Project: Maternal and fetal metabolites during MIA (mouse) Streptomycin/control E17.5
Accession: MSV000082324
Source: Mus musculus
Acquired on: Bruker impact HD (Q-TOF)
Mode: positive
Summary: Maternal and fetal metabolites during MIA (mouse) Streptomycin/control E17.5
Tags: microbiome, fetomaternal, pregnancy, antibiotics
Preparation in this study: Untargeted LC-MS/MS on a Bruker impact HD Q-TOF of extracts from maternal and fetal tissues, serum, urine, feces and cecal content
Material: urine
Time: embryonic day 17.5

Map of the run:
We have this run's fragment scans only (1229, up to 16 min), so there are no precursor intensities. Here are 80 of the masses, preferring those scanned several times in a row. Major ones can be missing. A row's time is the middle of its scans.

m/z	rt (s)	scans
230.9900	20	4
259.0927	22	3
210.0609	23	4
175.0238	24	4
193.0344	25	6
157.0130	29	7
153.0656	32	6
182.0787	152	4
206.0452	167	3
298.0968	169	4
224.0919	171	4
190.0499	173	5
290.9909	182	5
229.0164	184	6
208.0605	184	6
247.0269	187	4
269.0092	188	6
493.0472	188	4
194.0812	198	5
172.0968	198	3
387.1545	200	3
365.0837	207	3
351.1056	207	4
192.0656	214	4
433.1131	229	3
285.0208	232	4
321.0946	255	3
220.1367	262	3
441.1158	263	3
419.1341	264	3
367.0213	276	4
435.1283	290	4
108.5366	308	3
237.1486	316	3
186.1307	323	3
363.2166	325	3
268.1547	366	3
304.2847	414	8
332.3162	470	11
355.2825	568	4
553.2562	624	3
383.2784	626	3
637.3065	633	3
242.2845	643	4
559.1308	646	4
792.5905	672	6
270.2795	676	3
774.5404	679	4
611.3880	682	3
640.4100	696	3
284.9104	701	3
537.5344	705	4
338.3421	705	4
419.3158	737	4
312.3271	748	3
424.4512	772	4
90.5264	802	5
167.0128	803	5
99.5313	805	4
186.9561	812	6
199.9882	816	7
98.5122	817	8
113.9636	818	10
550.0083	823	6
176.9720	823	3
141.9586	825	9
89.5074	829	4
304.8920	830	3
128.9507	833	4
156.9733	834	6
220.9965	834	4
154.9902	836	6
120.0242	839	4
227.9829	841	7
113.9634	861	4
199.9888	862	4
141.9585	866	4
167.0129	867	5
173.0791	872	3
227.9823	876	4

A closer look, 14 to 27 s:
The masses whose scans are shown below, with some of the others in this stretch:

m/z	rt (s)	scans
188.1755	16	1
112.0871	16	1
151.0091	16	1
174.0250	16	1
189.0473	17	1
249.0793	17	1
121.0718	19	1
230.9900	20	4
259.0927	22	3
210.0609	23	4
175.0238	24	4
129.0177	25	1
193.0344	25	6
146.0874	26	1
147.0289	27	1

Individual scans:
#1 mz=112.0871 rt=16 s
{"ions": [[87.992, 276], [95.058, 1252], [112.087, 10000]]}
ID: Composition C5H10N3+; not identified further. A better scan would help confirm this.

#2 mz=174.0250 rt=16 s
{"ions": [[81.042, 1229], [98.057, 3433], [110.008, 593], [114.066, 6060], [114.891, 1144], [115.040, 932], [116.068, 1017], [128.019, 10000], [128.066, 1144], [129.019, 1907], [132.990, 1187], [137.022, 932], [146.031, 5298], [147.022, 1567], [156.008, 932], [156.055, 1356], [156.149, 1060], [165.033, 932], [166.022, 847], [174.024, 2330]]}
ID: Mass differences fit CO to 146.031, CH2O2 to 128.019. No confident formula. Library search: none.

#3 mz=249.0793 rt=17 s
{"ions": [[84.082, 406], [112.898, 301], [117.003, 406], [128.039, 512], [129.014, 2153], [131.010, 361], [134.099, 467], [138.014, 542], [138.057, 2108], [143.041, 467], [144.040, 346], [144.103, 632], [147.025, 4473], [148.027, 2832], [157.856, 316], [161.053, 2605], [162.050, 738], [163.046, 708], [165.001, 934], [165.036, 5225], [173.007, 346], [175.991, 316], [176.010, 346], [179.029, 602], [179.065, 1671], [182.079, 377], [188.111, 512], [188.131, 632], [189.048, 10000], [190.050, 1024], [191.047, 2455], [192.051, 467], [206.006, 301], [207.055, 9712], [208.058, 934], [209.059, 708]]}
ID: No confident formula. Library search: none.

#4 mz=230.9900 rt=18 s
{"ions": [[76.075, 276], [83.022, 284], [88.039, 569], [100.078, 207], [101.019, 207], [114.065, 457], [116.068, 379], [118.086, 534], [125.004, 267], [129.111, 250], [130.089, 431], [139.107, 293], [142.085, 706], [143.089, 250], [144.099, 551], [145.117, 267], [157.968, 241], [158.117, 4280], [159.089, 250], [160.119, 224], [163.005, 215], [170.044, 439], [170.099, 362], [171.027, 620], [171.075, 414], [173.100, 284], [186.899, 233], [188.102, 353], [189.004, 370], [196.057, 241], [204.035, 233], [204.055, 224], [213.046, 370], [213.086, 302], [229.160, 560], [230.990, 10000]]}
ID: Ion formula probably C6H8KO7+. Another ion of the same compound would help confirm this.

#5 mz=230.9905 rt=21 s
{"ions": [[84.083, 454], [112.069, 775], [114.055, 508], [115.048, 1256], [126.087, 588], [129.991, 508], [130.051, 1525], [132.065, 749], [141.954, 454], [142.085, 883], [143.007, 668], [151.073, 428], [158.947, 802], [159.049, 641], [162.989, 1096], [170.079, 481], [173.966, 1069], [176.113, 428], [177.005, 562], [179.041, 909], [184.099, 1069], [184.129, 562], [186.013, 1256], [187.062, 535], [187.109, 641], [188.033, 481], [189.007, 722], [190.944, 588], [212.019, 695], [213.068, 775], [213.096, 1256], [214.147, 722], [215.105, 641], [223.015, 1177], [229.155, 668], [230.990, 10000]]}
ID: Composition C6H8KO7+; not identified further. Another ion of the same compound would help confirm this.

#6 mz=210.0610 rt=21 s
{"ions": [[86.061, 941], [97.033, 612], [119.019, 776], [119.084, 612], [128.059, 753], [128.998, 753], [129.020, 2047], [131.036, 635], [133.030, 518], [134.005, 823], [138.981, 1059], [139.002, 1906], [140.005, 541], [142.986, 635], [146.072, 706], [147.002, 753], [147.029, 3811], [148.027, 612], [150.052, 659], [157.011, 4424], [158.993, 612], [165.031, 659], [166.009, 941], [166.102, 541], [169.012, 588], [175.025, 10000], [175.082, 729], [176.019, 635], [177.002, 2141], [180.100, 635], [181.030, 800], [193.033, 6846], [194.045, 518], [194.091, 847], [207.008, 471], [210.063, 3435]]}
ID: Composition C6H12NO7+; not identified further.
Possible structures for C6H8O7 [M+NH4]+ (probability): Citric acid, O=C(O)CC(O)(CC(=O)O)C(=O)O 0.24; something else 0.76
Peak assignments: 210.063: precursor; 193.033: C6H9O7+ (NH3 lost); 176.019: C5H6NO6+; 175.025: C6H7O6+ (H2O + NH3 lost); 147.029: C5H7O5+ (CH5NO2 lost); 86.061: C4H8NO+

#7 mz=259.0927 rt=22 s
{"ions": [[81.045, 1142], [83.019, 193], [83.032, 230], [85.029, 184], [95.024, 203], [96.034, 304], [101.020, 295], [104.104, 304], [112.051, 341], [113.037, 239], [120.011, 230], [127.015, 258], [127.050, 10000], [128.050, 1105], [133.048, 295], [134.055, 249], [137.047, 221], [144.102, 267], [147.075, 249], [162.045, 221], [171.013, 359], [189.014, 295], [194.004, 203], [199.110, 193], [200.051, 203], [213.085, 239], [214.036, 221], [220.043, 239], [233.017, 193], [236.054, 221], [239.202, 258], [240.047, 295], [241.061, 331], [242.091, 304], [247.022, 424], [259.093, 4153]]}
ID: Ion C10H15N2O6+, likely [M+H]+ of C10H14N2O6; structure open.
Possible structures for C10H14N2O6 [M+H]+ (probability): Imidazoleacetic acid riboside, O=C(O)Cc1cn(C2OC(CO)C(O)C2O)cn1 0.35; O=C(O)Cc1cncn1C1OC(CO)C(O)C1O 0.05; something else 0.60
Peak assignments: 259.093: precursor; 128.050: C9H6N+; 127.050: C5H7N2O2+; 81.045: C4H5N2+

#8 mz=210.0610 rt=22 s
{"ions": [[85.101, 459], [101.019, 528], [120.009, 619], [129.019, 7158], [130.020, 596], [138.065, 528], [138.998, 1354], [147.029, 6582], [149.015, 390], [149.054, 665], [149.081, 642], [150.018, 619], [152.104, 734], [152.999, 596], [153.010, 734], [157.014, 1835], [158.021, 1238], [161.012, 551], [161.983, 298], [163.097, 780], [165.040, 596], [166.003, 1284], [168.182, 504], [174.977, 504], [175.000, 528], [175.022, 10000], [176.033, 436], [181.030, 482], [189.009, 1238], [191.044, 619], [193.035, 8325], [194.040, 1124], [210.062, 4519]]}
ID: Composition C6H12NO7+; not identified further. A better scan would help confirm this.
Possible structures for C6H8O7 [M+NH4]+ (probability): Citric acid, O=C(O)CC(O)(CC(=O)O)C(=O)O 0.21; something else 0.79
Peak assignments: 210.062: precursor; 193.035: C6H9O7+ (NH3 lost); 165.040: C5H9O6+ (CH3NO lost); 157.014: C6H5O5+ (2 H2O + NH3 lost); 147.029: C5H7O5+ (CH5NO2 lost); 129.019: C5H5O4+

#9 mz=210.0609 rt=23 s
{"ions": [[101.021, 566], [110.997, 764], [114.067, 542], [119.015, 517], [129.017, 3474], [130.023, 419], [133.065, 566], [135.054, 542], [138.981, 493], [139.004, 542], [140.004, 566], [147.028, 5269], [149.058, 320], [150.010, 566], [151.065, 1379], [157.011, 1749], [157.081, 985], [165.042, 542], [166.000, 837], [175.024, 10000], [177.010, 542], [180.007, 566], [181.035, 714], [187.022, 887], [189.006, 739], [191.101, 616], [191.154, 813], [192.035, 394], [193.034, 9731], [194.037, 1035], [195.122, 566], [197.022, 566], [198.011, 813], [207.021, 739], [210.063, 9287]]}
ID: Composition C6H12NO7+; not identified further. A better scan would help confirm this.
Peak assignments: 210.063: precursor; 193.034: C6H9O7+ (NH3 lost); 181.035: C5H9O7+ (CH3N lost); 175.024: C6H7O6+ (H2O + NH3 lost); 147.028: C5H7O5+ (CH5NO2 lost)

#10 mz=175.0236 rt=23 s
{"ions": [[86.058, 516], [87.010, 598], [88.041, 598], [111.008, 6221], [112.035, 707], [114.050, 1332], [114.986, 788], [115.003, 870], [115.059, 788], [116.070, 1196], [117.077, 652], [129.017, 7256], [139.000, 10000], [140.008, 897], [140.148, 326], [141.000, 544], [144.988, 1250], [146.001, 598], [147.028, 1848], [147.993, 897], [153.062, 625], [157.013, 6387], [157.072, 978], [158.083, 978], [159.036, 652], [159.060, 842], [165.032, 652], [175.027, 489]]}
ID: Composition C6H7O6+; not identified further. A better scan would help confirm this.

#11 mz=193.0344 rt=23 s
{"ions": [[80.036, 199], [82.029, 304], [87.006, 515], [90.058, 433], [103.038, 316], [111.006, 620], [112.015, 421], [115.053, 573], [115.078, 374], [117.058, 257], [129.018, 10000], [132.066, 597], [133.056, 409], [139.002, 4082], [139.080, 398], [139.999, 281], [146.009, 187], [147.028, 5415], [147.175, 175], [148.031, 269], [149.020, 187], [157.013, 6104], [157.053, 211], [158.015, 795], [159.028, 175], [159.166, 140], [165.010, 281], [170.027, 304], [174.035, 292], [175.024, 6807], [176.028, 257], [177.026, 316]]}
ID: Neutral formula C6H8O7 ([M+H]+); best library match Citric acid, SMILES O=C(O)CC(O)(CC(=O)O)C(=O)O. Class: Carboxylic acids and derivatives.
Peak assignments: 175.024: C6H7O6+ (H2O lost); 157.013: C6H5O5+ (2 H2O lost); 147.028: C5H7O5+ (CH2O2 lost); 129.018: C5H5O4+ (CH2O2 + H2O lost)

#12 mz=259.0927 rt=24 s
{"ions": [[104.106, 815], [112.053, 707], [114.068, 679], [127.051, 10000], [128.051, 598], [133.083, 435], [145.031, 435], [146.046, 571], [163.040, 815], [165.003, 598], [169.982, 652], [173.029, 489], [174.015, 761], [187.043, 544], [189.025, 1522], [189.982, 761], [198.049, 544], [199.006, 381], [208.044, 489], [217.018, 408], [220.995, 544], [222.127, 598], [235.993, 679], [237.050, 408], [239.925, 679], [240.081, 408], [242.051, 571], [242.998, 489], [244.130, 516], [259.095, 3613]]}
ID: Ion C10H15N2O6+, likely [M+H]+ of C10H14N2O6; structure open. A better scan would help confirm this.
Possible structures for C10H14N2O6 [M+H]+ (probability): Imidazoleacetic acid riboside, O=C(O)Cc1cn(C2OC(CO)C(O)C2O)cn1 0.32; O=C(O)Cc1cncn1C1OC(CO)C(O)C1O 0.05; something else 0.63
Peak assignments: 259.095: precursor; 163.040: C9H7O3+; 146.046: C5H8NO4+; 128.051: C9H6N+; 127.051: C5H7N2O2+

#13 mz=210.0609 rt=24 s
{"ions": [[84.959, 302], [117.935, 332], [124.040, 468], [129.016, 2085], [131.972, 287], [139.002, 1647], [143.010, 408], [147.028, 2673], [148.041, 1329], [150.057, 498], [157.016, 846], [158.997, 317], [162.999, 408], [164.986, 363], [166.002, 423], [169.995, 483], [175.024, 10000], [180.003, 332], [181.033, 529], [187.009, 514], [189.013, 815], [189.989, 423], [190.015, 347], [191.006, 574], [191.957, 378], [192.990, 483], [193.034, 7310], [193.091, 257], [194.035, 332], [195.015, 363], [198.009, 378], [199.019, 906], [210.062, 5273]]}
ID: Elutes with scan 11, and together they fit one molecule, C6H8O7, as [M+H]+ there and [M+NH4]+ here. So this ion is probably C6H12NO7+.
Possible structures for C6H8O7 [M+NH4]+ (probability): Citric acid, O=C(O)CC(O)(CC(=O)O)C(=O)O 0.21; something else 0.79
Peak assignments: 210.062: precursor; 193.034: C6H9O7+ (NH3 lost); 175.024: C6H7O6+ (H2O + NH3 lost); 147.028: C5H7O5+ (CH5NO2 lost)

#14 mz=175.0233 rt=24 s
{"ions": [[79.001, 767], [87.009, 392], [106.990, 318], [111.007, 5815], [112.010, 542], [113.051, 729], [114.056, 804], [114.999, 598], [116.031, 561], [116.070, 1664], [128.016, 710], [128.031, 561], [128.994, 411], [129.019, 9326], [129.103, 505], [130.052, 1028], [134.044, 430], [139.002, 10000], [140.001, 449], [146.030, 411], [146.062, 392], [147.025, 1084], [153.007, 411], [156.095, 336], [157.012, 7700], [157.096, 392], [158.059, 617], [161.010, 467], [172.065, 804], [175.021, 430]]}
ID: Appears at about the same time as scan 11, and together they fit one molecule, C6H8O7, as [M+H]+ there and [M+H-H2O]+ here. [M+H-H2O]+ of C6H8O7; best candidate, uncertain: Citric acid, O=C(O)CC(O)(CC(=O)O)C(=O)O. A better scan would help confirm this.
Possible structures for C6H8O7 [M+H-H2O]+ (probability): Citric acid, O=C(O)CC(O)(CC(=O)O)C(=O)O 0.60; 2-(dioxiran-3-ylmethyl)-2-hydroxybutanedioic acid, O=C(O)CC(O)(CC1OO1)C(=O)O 0.07; 2-[(3R)-3,5,5-trihydroxy-2-oxooxolan-3-yl]acetic acid, O=C(O)CC1(O)CC(O)(O)OC1=O 0.04; something else 0.29
Peak assignments: 161.010: C5H5O6+ (CH2 lost); 129.019: C5H5O4+ (CH2O2 lost); 111.007: C5H3O3+ (CH2O2 + H2O lost)

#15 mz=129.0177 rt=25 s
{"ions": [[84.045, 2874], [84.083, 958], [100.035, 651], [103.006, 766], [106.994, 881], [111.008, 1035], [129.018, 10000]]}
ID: Mass differences fit H2O to 111.008. No confident formula. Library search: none.

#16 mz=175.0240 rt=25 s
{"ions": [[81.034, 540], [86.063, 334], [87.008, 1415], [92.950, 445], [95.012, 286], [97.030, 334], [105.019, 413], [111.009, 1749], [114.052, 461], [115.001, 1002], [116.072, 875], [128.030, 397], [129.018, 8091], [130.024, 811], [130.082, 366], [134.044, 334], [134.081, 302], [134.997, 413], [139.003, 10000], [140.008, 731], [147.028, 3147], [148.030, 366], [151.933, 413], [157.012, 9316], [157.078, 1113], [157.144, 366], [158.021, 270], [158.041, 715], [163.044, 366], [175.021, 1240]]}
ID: Appears at about the same time as scan 11, and together they fit one molecule, C6H8O7, as [M+H]+ there and [M+H-H2O]+ here. So this ion is probably C6H7O6+.
Possible structures for C6H8O7 [M+H-H2O]+ (probability): Citric acid, O=C(O)CC(O)(CC(=O)O)C(=O)O 0.32; 2-(dioxiran-3-ylmethyl)-2-hydroxybutanedioic acid, O=C(O)CC(O)(CC1OO1)C(=O)O 0.07; 2-[(3R)-3,5,5-trihydroxy-2-oxooxolan-3-yl]acetic acid, O=C(O)CC1(O)CC(O)(O)OC1=O 0.05; something else 0.56
Peak assignments: 157.012: C6H5O5+ (H2O lost); 147.028: C5H7O5+ (CO lost); 129.018: C5H5O4+ (CH2O2 lost); 105.019: C3H5O4+ (C3H2O2 lost); 87.008: C3H3O3+ (C3H4O3 lost)

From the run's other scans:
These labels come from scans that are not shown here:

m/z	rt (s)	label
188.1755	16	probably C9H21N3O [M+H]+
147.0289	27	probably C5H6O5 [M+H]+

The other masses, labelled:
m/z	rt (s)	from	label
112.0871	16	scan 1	probably C5H10N3+
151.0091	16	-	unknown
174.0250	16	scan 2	unknown
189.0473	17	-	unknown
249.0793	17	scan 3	unknown
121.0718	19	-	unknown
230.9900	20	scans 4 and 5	tentatively C6H8KO7+
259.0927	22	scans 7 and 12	probably C10H14N2O6 [M+H]+
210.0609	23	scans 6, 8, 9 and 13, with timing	probably [M+NH4]+ of the molecule that gives 193.0344 (putatively Citric acid)
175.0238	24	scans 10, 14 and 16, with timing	probably [M+H-H2O]+ of the molecule that gives 193.0344 (putatively Citric acid)
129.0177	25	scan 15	unknown
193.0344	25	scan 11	putatively Citric acid, C6H8O7 [M+H]+
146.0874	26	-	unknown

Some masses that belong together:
- At 25 s, 3 masses probably come from one molecule, putatively Citric acid (C6H8O7): 193.0344 [M+H]+, 210.0609 [M+NH4]+ and 175.0238 [M+H-H2O]+.